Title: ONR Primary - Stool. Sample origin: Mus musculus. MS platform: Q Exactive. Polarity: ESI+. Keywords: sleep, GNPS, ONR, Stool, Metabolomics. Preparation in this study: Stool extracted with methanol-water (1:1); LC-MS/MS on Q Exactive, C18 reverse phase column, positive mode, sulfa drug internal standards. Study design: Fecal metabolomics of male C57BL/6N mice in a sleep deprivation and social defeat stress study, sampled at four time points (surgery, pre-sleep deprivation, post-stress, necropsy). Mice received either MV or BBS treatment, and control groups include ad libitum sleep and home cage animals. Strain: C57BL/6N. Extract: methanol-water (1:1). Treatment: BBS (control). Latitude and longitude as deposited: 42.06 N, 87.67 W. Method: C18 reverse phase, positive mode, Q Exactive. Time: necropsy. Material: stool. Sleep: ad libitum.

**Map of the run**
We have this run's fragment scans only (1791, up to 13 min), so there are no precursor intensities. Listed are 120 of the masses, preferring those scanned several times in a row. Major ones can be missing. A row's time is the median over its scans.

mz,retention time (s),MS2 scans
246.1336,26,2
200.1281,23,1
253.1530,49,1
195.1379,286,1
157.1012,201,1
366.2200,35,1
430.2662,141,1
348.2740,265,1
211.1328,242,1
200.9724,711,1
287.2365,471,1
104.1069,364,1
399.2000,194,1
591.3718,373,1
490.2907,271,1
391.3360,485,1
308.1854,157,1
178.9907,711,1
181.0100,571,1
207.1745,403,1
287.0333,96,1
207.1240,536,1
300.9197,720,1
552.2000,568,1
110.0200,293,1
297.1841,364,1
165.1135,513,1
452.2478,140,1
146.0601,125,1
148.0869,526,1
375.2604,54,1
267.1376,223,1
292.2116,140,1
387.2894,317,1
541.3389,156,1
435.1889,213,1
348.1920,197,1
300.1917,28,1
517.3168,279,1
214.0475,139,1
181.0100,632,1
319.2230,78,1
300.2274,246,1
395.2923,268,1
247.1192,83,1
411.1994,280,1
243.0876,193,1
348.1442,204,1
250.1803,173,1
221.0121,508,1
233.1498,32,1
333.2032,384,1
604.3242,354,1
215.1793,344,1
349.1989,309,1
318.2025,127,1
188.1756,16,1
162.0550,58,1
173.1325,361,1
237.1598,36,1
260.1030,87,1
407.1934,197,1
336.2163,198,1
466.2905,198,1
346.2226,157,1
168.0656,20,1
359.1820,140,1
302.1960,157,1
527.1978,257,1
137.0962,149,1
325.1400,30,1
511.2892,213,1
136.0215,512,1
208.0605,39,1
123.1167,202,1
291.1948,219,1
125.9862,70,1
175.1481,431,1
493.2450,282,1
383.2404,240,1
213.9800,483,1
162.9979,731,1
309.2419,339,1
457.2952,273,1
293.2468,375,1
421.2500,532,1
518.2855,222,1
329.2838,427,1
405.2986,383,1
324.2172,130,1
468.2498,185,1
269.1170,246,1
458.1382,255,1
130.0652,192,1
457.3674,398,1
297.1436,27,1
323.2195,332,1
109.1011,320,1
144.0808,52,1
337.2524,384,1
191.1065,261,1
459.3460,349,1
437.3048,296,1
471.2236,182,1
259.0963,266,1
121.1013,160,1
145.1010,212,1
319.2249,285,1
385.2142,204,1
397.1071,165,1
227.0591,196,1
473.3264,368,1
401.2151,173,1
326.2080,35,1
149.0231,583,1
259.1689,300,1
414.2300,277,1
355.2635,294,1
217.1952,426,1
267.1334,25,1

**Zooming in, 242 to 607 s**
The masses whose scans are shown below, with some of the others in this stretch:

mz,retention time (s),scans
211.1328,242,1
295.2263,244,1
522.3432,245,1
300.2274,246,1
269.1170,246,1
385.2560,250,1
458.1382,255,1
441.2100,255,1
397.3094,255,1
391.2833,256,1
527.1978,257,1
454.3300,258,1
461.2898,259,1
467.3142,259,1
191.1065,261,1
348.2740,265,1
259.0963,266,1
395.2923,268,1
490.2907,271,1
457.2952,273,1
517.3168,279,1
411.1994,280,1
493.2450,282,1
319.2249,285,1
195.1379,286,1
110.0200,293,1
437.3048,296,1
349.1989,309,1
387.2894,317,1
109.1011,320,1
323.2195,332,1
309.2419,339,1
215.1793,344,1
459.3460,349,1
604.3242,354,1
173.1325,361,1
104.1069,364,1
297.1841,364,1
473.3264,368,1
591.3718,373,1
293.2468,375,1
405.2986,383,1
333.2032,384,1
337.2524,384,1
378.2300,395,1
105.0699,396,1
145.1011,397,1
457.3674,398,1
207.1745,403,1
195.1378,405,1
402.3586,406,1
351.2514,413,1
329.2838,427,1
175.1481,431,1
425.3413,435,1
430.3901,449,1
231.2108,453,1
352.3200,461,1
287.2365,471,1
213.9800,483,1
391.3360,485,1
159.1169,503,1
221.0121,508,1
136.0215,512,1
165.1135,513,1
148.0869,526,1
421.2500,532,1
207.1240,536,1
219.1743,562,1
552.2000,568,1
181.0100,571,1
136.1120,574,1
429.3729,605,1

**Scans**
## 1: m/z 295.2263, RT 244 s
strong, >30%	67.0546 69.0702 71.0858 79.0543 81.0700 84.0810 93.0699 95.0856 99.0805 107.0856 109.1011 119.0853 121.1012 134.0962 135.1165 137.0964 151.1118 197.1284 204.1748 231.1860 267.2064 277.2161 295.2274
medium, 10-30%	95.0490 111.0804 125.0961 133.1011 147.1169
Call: Neutral losses: H2O to 277.2161. By mass alone: 151.1118 C10H15O+, 147.1169 C11H15+, 137.0964 C9H13O+, 135.1165 C10H15+, 133.1011 C10H13+, 125.0961 C8H13O+, 121.1012 C9H13+, 119.0853 C9H11+, 111.0804 C7H11O+, 109.1011 C8H13+, 107.0856 C8H11+, 99.0805 C6H11O+, 95.0856 C7H11+, 95.0490 C6H7O+, 93.0699 C7H9+, 84.0810 C5H10N+, 81.0700 C6H9+, 79.0543 C6H7+, 71.0858 C5H11+, 69.0702 C5H9+, 67.0546 C5H7+. Often a marker: 84.0810 (lysine or pipecolate immonium); isomers are possible.

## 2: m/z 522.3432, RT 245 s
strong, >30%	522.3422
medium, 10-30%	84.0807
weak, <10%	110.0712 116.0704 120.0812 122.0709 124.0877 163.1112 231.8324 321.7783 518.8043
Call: Ion formula probably C29H48NO7+. This ion alone may not settle the call.
Peak formulas, by exact mass: m/z 522.3422 C29H48NO7+ precursor; m/z 163.1112 C11H15O+; m/z 120.0812 C8H10N+; m/z 116.0704 C5H10NO2+; m/z 84.0807 C5H10N+

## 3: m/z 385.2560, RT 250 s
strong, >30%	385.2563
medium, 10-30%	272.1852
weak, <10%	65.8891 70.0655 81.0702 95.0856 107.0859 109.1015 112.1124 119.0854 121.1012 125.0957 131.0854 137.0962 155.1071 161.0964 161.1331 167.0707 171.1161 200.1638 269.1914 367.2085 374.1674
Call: By mass alone: 171.1161 C13H15+, 167.0707 C9H11O3+, 161.1331 C12H17+, 155.1071 C9H15O2+, 137.0962 C9H13O+, 131.0854 C10H11+, 121.1012 C9H13+, 119.0854 C9H11+, 112.1124 C7H14N+, 109.1015 C8H13+, 107.0859 C8H11+, 95.0856 C7H11+, 81.0702 C6H9+, 70.0655 C4H8N+. Often a marker: 70.0655 (proline immonium); isomers are possible.

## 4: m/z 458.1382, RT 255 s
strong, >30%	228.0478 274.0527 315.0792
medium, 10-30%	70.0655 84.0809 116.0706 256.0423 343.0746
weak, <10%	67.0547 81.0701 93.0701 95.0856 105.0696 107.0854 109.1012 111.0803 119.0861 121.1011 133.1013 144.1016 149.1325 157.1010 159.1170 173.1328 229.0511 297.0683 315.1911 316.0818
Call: Tentative formulas, best first: C22H24N3O6S+, score 0.70. If right, neutral C22H23N3O6S, [M+H]+. If C22H24N3O6S+: fragments: 343.0746 C17H15N2O4S+, 315.0792 C16H15N2O3S+, 274.0527 C14H12NO3S+, 256.0423 C14H10NO2S+, 228.0478 C13H10NOS+, 173.1328 C13H17+, 144.1016 C7H14NO2+, 121.1011 C9H13+, 119.0861 C9H11+, 116.0706 C5H10NO2+, 107.0854 C8H11+, 105.0696 C8H9+, 95.0856 C7H11+, 93.0701 C7H9+, 84.0809 C5H10N+, 81.0701 C6H9+, 70.0655 C4H8N+, 67.0547 C5H7+.

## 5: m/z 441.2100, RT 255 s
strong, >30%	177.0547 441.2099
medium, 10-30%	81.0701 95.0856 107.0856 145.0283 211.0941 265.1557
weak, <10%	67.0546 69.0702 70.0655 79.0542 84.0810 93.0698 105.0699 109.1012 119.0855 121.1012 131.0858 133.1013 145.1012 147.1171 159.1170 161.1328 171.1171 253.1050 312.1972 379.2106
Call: C20H34NaO9+; most likely C20H34O9 as [M+Na]+. No structure assigned.
Peak formulas, by exact mass: m/z 441.2099 C20H34NaO9+ precursor; m/z 379.2106 C19H32NaO6+ (CH2O3 lost); m/z 253.1050 C11H18NaO5+; m/z 211.0941 C9H16NaO4+; m/z 177.0547 C10H9O3+; m/z 161.1328 C12H17+; m/z 159.1170 C12H15+; m/z 147.1171 C11H15+; m/z 145.0283 C9H5O2+; m/z 131.0858 C10H11+; m/z 121.1012 C9H13+; m/z 119.0855 C9H11+; m/z 109.1012 C8H13+; m/z 107.0856 C8H11+; m/z 105.0699 C8H9+; m/z 95.0856 C7H11+; m/z 93.0698 C7H9+; m/z 81.0701 C6H9+; m/z 79.0542 C6H7+; m/z 67.0546 C5H7+

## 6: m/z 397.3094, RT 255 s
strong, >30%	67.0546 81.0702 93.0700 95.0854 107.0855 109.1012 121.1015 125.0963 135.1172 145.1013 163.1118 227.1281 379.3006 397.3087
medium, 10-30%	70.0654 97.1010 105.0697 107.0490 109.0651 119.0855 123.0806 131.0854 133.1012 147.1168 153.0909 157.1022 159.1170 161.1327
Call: By mass alone: 163.1118 C11H15O+, 161.1327 C12H17+, 159.1170 C12H15+, 147.1168 C11H15+, 145.1013 C11H13+, 135.1172 C10H15+, 133.1012 C10H13+, 131.0854 C10H11+, 125.0963 C8H13O+, 123.0806 C8H11O+, 121.1015 C9H13+, 119.0855 C9H11+, 109.1012 C8H13+, 109.0651 C7H9O+, 107.0855 C8H11+, 107.0490 C7H7O+, 105.0697 C8H9+, 97.1010 C7H13+, 95.0854 C7H11+, 93.0700 C7H9+, 81.0702 C6H9+, 70.0654 C4H8N+, 67.0546 C5H7+. Often a marker: 70.0654 (proline immonium); isomers are possible.

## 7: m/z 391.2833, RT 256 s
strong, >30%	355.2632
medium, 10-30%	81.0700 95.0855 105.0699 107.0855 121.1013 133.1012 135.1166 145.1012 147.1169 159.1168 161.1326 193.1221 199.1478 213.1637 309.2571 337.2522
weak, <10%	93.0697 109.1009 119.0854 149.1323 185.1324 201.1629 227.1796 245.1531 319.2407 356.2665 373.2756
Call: C24H39O4+; most likely C24H38O4 as [M+H]+. No structure assigned. Likely class: Steroids and steroid derivatives.
Peak formulas, by exact mass: m/z 355.2632 C24H35O2+ (2 H2O lost); m/z 337.2522 C24H33O+ (3 H2O lost); m/z 319.2407 C24H31+; m/z 309.2571 C23H33+; m/z 245.1531 C16H21O2+; m/z 227.1796 C17H23+; m/z 213.1637 C16H21+; m/z 201.1629 C15H21+; m/z 199.1478 C15H19+; m/z 193.1221 C12H17O2+; m/z 185.1324 C14H17+; m/z 161.1326 C12H17+; m/z 159.1168 C12H15+; m/z 149.1323 C11H17+; m/z 147.1169 C11H15+; m/z 145.1012 C11H13+; m/z 135.1166 C10H15+; m/z 133.1012 C10H13+; m/z 121.1013 C9H13+; m/z 119.0854 C9H11+; m/z 109.1009 C8H13+; m/z 107.0855 C8H11+; m/z 105.0699 C8H9+; m/z 95.0855 C7H11+; m/z 93.0697 C7H9+; m/z 81.0700 C6H9+

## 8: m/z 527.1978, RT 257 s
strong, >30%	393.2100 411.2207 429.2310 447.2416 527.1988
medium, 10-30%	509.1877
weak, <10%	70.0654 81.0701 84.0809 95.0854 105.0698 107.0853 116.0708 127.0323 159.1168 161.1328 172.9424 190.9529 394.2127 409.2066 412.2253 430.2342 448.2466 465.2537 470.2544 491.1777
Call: Tentative formulas, best first: C31H31N2O4S+, score 0.13; C25H36ClN2O6S+, score 0.11. Neutral losses: H2O to 509.1877, SO3 to 447.2416.

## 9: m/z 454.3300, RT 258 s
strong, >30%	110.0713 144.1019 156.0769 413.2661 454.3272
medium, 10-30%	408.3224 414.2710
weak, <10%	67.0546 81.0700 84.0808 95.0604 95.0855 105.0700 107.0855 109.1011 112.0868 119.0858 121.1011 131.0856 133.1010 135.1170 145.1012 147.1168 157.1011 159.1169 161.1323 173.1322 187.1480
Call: By mass alone: 159.1169 C12H15+, 156.0769 C6H10N3O2+, 147.1168 C11H15+, 145.1012 C11H13+, 144.1019 C7H14NO2+, 133.1010 C10H13+, 121.1011 C9H13+, 119.0858 C9H11+, 110.0713 C5H8N3+, 109.1011 C8H13+, 95.0855 C7H11+, 95.0604 C5H7N2+, 84.0808 C5H10N+, 81.0700 C6H9+. Often a marker: 110.0713 (histidine immonium); isomers are possible.

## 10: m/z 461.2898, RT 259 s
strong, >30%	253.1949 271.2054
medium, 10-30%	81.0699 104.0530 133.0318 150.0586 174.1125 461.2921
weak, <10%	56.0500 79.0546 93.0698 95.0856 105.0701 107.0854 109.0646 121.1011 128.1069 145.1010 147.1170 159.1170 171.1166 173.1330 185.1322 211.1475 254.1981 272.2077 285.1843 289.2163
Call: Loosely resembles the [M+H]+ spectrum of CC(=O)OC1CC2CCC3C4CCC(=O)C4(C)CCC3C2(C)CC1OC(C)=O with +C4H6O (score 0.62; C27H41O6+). By mass alone: 174.1125 C8H16NO3+, 171.1166 C13H15+, 159.1170 C12H15+, 145.1010 C11H13+, 121.1011 C9H13+, 81.0699 C6H9+.

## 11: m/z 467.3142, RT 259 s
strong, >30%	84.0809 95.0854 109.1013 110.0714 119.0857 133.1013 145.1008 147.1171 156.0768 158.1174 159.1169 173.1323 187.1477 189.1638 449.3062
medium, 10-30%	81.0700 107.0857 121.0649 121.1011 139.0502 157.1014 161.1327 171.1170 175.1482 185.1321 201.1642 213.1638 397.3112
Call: By mass alone: 173.1323 C13H17+, 171.1170 C13H15+, 161.1327 C12H17+, 159.1169 C12H15+, 158.1174 C8H16NO2+, 157.1014 C12H13+, 156.0768 C6H10N3O2+, 147.1171 C11H15+, 145.1008 C11H13+, 139.0502 C6H7N2O2+, 133.1013 C10H13+, 121.1011 C9H13+, 121.0649 C8H9O+, 119.0857 C9H11+, 110.0714 C5H8N3+, 109.1013 C8H13+, 107.0857 C8H11+, 95.0854 C7H11+, 84.0809 C5H10N+, 81.0700 C6H9+. Often a marker: 110.0714 (histidine immonium), 84.0809 (lysine or pipecolate immonium); isomers are possible.

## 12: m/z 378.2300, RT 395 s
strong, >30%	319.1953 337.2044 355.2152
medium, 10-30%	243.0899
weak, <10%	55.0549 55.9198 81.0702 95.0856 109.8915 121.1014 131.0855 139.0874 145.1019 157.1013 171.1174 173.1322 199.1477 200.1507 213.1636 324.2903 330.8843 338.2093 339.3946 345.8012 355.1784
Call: By mass alone: 173.1322 C13H17+, 171.1174 C13H15+, 145.1019 C11H13+, 131.0855 C10H11+, 121.1014 C9H13+, 95.0856 C7H11+, 81.0702 C6H9+.

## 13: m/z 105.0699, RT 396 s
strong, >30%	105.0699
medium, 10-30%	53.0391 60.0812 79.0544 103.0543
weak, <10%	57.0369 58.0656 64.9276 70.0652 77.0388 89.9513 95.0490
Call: Ion formula C8H9+; adduct and structure open.

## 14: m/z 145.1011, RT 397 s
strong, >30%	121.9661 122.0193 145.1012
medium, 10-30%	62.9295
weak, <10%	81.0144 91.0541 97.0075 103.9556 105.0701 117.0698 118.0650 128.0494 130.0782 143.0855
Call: Ion formula probably C11H13+. Possibly formed in the source. Some main peaks are unassigned, so the spectrum may be mixed.

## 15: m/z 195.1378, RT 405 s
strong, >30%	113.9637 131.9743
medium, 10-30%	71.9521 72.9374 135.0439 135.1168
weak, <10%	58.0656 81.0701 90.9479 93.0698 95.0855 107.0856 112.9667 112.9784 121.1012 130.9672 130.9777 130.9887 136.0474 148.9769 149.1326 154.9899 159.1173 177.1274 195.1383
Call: C12H19O2+; most likely C12H18O2 as [M+H]+. No structure assigned. Some main peaks are unassigned, so the spectrum may be mixed.

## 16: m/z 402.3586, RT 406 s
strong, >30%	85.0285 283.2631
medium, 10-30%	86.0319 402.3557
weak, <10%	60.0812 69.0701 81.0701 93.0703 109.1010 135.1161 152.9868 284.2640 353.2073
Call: Ion formula probably C23H48NO4+.
Peak formulas, by exact mass: m/z 402.3557 C23H48NO4+ precursor; m/z 283.2631 C18H35O2+; m/z 135.1161 C10H15+; m/z 85.0285 C4H5O2+; m/z 81.0701 C6H9+; m/z 69.0701 C5H9+; m/z 60.0812 C3H10N+

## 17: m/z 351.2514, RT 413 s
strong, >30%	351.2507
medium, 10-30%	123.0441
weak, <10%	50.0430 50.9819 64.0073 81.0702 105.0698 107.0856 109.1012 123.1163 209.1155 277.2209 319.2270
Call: Tentative formulas, best first: C21H35O4+, score 0.16. By mass alone: 123.1163 C9H15+, 123.0441 C7H7O2+, 109.1012 C8H13+, 107.0856 C8H11+, 105.0698 C8H9+, 81.0702 C6H9+.

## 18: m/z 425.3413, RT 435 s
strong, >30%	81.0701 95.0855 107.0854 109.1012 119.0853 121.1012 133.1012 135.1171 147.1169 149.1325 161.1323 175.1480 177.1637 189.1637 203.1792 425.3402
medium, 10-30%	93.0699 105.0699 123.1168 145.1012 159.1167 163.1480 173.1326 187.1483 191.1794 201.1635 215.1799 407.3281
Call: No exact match. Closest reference: 3-Hydroxy-11-ursen-28,13-olide, CC1CCC23CCC4(C)C5(C)CCC6C(C)(C)C(O)CCC6(C)C5C=CC4(OC2=O)C3C1C ([M+H]+ 455.3520), shifted by -30.0106 (-CH2O). Likely C29H44O2, observed as [M+H]+. The scaffold is a hypothesis.
Peak formulas, by exact mass: m/z 425.3402 C29H45O2+ precursor; m/z 215.1799 C16H23+; m/z 203.1792 C15H23+; m/z 201.1635 C15H21+; m/z 191.1794 C14H23+; m/z 189.1637 C14H21+; m/z 187.1483 C14H19+; m/z 177.1637 C13H21+; m/z 175.1480 C13H19+; m/z 173.1326 C13H17+; m/z 163.1480 C12H19+; m/z 161.1323 C12H17+; m/z 159.1167 C12H15+; m/z 149.1325 C11H17+; m/z 147.1169 C11H15+; m/z 145.1012 C11H13+; m/z 135.1171 C10H15+; m/z 133.1012 C10H13+; m/z 123.1168 C9H15+; m/z 121.1012 C9H13+; m/z 119.0853 C9H11+; m/z 109.1012 C8H13+; m/z 107.0854 C8H11+; m/z 105.0699 C8H9+; m/z 95.0855 C7H11+; m/z 93.0699 C7H9+; m/z 81.0701 C6H9+

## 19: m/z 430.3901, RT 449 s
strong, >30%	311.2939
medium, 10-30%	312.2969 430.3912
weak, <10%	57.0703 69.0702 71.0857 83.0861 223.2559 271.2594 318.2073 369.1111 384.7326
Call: Ion formula C25H52NO4+; adduct and structure open. Likely class: Fatty Acyls.
Structure candidates for C25H52NO4 [M]+, most likely first: bis(2-hydroxyethyl)-methyl-(2-octadecanoyloxyethyl)azanium, CCCCCCCCCCCCCCCCCC(=O)OCC[N+](C)(CCO)CCO: 36%; none of these: 64%
Peak formulas, by exact mass: m/z 430.3912 C25H52NO4+ precursor; m/z 311.2939 C20H39O2+; m/z 83.0861 C6H11+; m/z 57.0703 C4H9+

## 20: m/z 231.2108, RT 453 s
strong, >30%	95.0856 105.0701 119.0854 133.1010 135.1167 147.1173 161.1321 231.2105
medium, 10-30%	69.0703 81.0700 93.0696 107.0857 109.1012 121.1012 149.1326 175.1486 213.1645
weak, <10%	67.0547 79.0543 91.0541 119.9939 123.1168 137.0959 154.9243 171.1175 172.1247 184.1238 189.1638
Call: Ion formula C17H27+; adduct and structure open.
Peak formulas, by exact mass: m/z 231.2105 C17H27+ precursor; m/z 189.1638 C14H21+ (C3H6 lost); m/z 175.1486 C13H19+ (C4H8 lost); m/z 161.1321 C12H17+ (C5H10 lost); m/z 149.1326 C11H17+ (C6H10 lost); m/z 147.1173 C11H15+ (C6H12 lost); m/z 135.1167 C10H15+ (C7H12 lost); m/z 133.1010 C10H13+ (C7H14 lost); m/z 123.1168 C9H15+; m/z 121.1012 C9H13+; m/z 119.0854 C9H11+; m/z 109.1012 C8H13+; m/z 107.0857 C8H11+; m/z 105.0701 C8H9+; m/z 95.0856 C7H11+; m/z 93.0696 C7H9+; m/z 91.0541 C7H7+; m/z 81.0700 C6H9+; m/z 79.0543 C6H7+; m/z 69.0703 C5H9+; m/z 67.0547 C5H7+

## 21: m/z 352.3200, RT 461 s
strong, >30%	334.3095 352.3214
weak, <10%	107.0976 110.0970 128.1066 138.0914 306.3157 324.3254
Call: C22H42NO2+; most likely C22H41NO2 as [M+H]+. No structure assigned.
Peak formulas, by exact mass: m/z 352.3214 C22H42NO2+ precursor; m/z 334.3095 C22H40NO+ (H2O lost); m/z 324.3254 C21H42NO+ (CO lost); m/z 306.3157 C21H40N+ (CH2O2 lost); m/z 138.0914 C8H12NO+; m/z 128.1066 C7H14NO+; m/z 110.0970 C7H12N+

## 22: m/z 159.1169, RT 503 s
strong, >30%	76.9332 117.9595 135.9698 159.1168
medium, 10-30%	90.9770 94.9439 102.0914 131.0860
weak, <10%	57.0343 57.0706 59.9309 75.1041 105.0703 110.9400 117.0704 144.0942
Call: Ion formula probably C12H15+. Possibly formed in the source. Some main peaks are unassigned, so the spectrum may be mixed.

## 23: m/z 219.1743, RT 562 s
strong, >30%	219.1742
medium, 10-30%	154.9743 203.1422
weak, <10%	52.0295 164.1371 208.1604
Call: Ion formula probably C15H23O+.

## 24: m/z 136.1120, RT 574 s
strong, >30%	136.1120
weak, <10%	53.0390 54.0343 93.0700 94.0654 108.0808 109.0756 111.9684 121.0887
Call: Ion formula C9H14N+; adduct and structure open.
Peak formulas, by exact mass: m/z 136.1120 C9H14N+ precursor; m/z 121.0887 C8H11N+•; m/z 108.0808 C7H10N+ (C2H4 lost); m/z 94.0654 C6H8N+ (C3H6 lost); m/z 93.0700 C7H9+ (C2H5N lost); m/z 54.0343 C3H4N+ (C6H10 lost); m/z 53.0390 C4H5+ (C5H9N lost)

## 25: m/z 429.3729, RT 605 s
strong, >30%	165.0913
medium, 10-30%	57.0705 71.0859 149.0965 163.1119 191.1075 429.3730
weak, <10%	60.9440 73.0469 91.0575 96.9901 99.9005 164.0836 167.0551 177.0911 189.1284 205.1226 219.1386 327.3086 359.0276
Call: Ion formula C29H49O2+; adduct and structure open. Likely class: Prenol lipids.
Peak formulas, by exact mass: m/z 429.3730 C29H49O2+ precursor; m/z 205.1226 C13H17O2+; m/z 191.1075 C12H15O2+; m/z 177.0911 C11H13O2+; m/z 165.0913 C10H13O2+; m/z 163.1119 C11H15O+; m/z 149.0965 C10H13O+; m/z 71.0859 C5H11+; m/z 57.0705 C4H9+

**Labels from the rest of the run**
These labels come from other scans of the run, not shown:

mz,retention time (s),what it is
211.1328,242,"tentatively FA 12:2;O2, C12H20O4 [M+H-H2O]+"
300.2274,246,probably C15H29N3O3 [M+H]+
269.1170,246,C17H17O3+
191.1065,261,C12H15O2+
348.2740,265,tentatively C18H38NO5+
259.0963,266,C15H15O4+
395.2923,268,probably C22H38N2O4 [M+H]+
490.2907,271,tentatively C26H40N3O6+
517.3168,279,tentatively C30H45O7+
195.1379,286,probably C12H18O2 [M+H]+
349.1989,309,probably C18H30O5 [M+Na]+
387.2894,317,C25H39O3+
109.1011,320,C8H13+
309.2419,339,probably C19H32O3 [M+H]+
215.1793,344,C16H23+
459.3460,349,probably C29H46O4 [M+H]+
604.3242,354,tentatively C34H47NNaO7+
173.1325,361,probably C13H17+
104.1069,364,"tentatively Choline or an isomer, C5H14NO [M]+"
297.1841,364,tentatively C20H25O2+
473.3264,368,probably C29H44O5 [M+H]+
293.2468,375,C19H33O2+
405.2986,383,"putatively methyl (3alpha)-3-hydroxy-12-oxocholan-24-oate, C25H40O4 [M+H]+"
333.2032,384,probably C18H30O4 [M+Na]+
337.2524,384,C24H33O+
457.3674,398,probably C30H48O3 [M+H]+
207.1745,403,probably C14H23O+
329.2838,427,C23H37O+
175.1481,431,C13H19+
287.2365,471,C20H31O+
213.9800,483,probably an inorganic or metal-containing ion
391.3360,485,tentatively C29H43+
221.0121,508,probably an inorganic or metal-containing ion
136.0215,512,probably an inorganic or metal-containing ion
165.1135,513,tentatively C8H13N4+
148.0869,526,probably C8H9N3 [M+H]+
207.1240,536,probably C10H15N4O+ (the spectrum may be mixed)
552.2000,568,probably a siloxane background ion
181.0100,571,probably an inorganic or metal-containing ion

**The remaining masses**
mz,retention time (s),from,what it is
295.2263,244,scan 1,no label
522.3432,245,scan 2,tentatively C29H48NO7+
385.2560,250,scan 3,no label
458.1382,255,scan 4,no label
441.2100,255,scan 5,probably C20H34O9 [M+Na]+
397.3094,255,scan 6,no label
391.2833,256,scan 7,probably C24H38O4 [M+H]+
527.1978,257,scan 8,no label
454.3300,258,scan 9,no label
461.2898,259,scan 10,no label
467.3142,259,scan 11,no label
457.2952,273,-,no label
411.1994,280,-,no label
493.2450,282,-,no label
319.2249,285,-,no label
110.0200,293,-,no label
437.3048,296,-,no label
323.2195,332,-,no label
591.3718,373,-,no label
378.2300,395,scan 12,no label
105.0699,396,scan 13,probably C8H9+
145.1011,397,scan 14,tentatively C11H13+ (the spectrum may be mixed)
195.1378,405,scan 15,probably C12H18O2 [M+H]+ (the spectrum may be mixed)
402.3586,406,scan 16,tentatively C23H48NO4+
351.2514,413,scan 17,no label
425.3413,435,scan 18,probably C29H44O2 [M+H]+
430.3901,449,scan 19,C25H52NO4+
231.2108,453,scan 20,C17H27+
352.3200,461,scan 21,probably C22H41NO2 [M+H]+
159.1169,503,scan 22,tentatively C12H15+ (the spectrum may be mixed)
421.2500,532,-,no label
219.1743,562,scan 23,tentatively C15H23O+
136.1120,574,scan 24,C9H14N+
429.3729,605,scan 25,C29H49O2+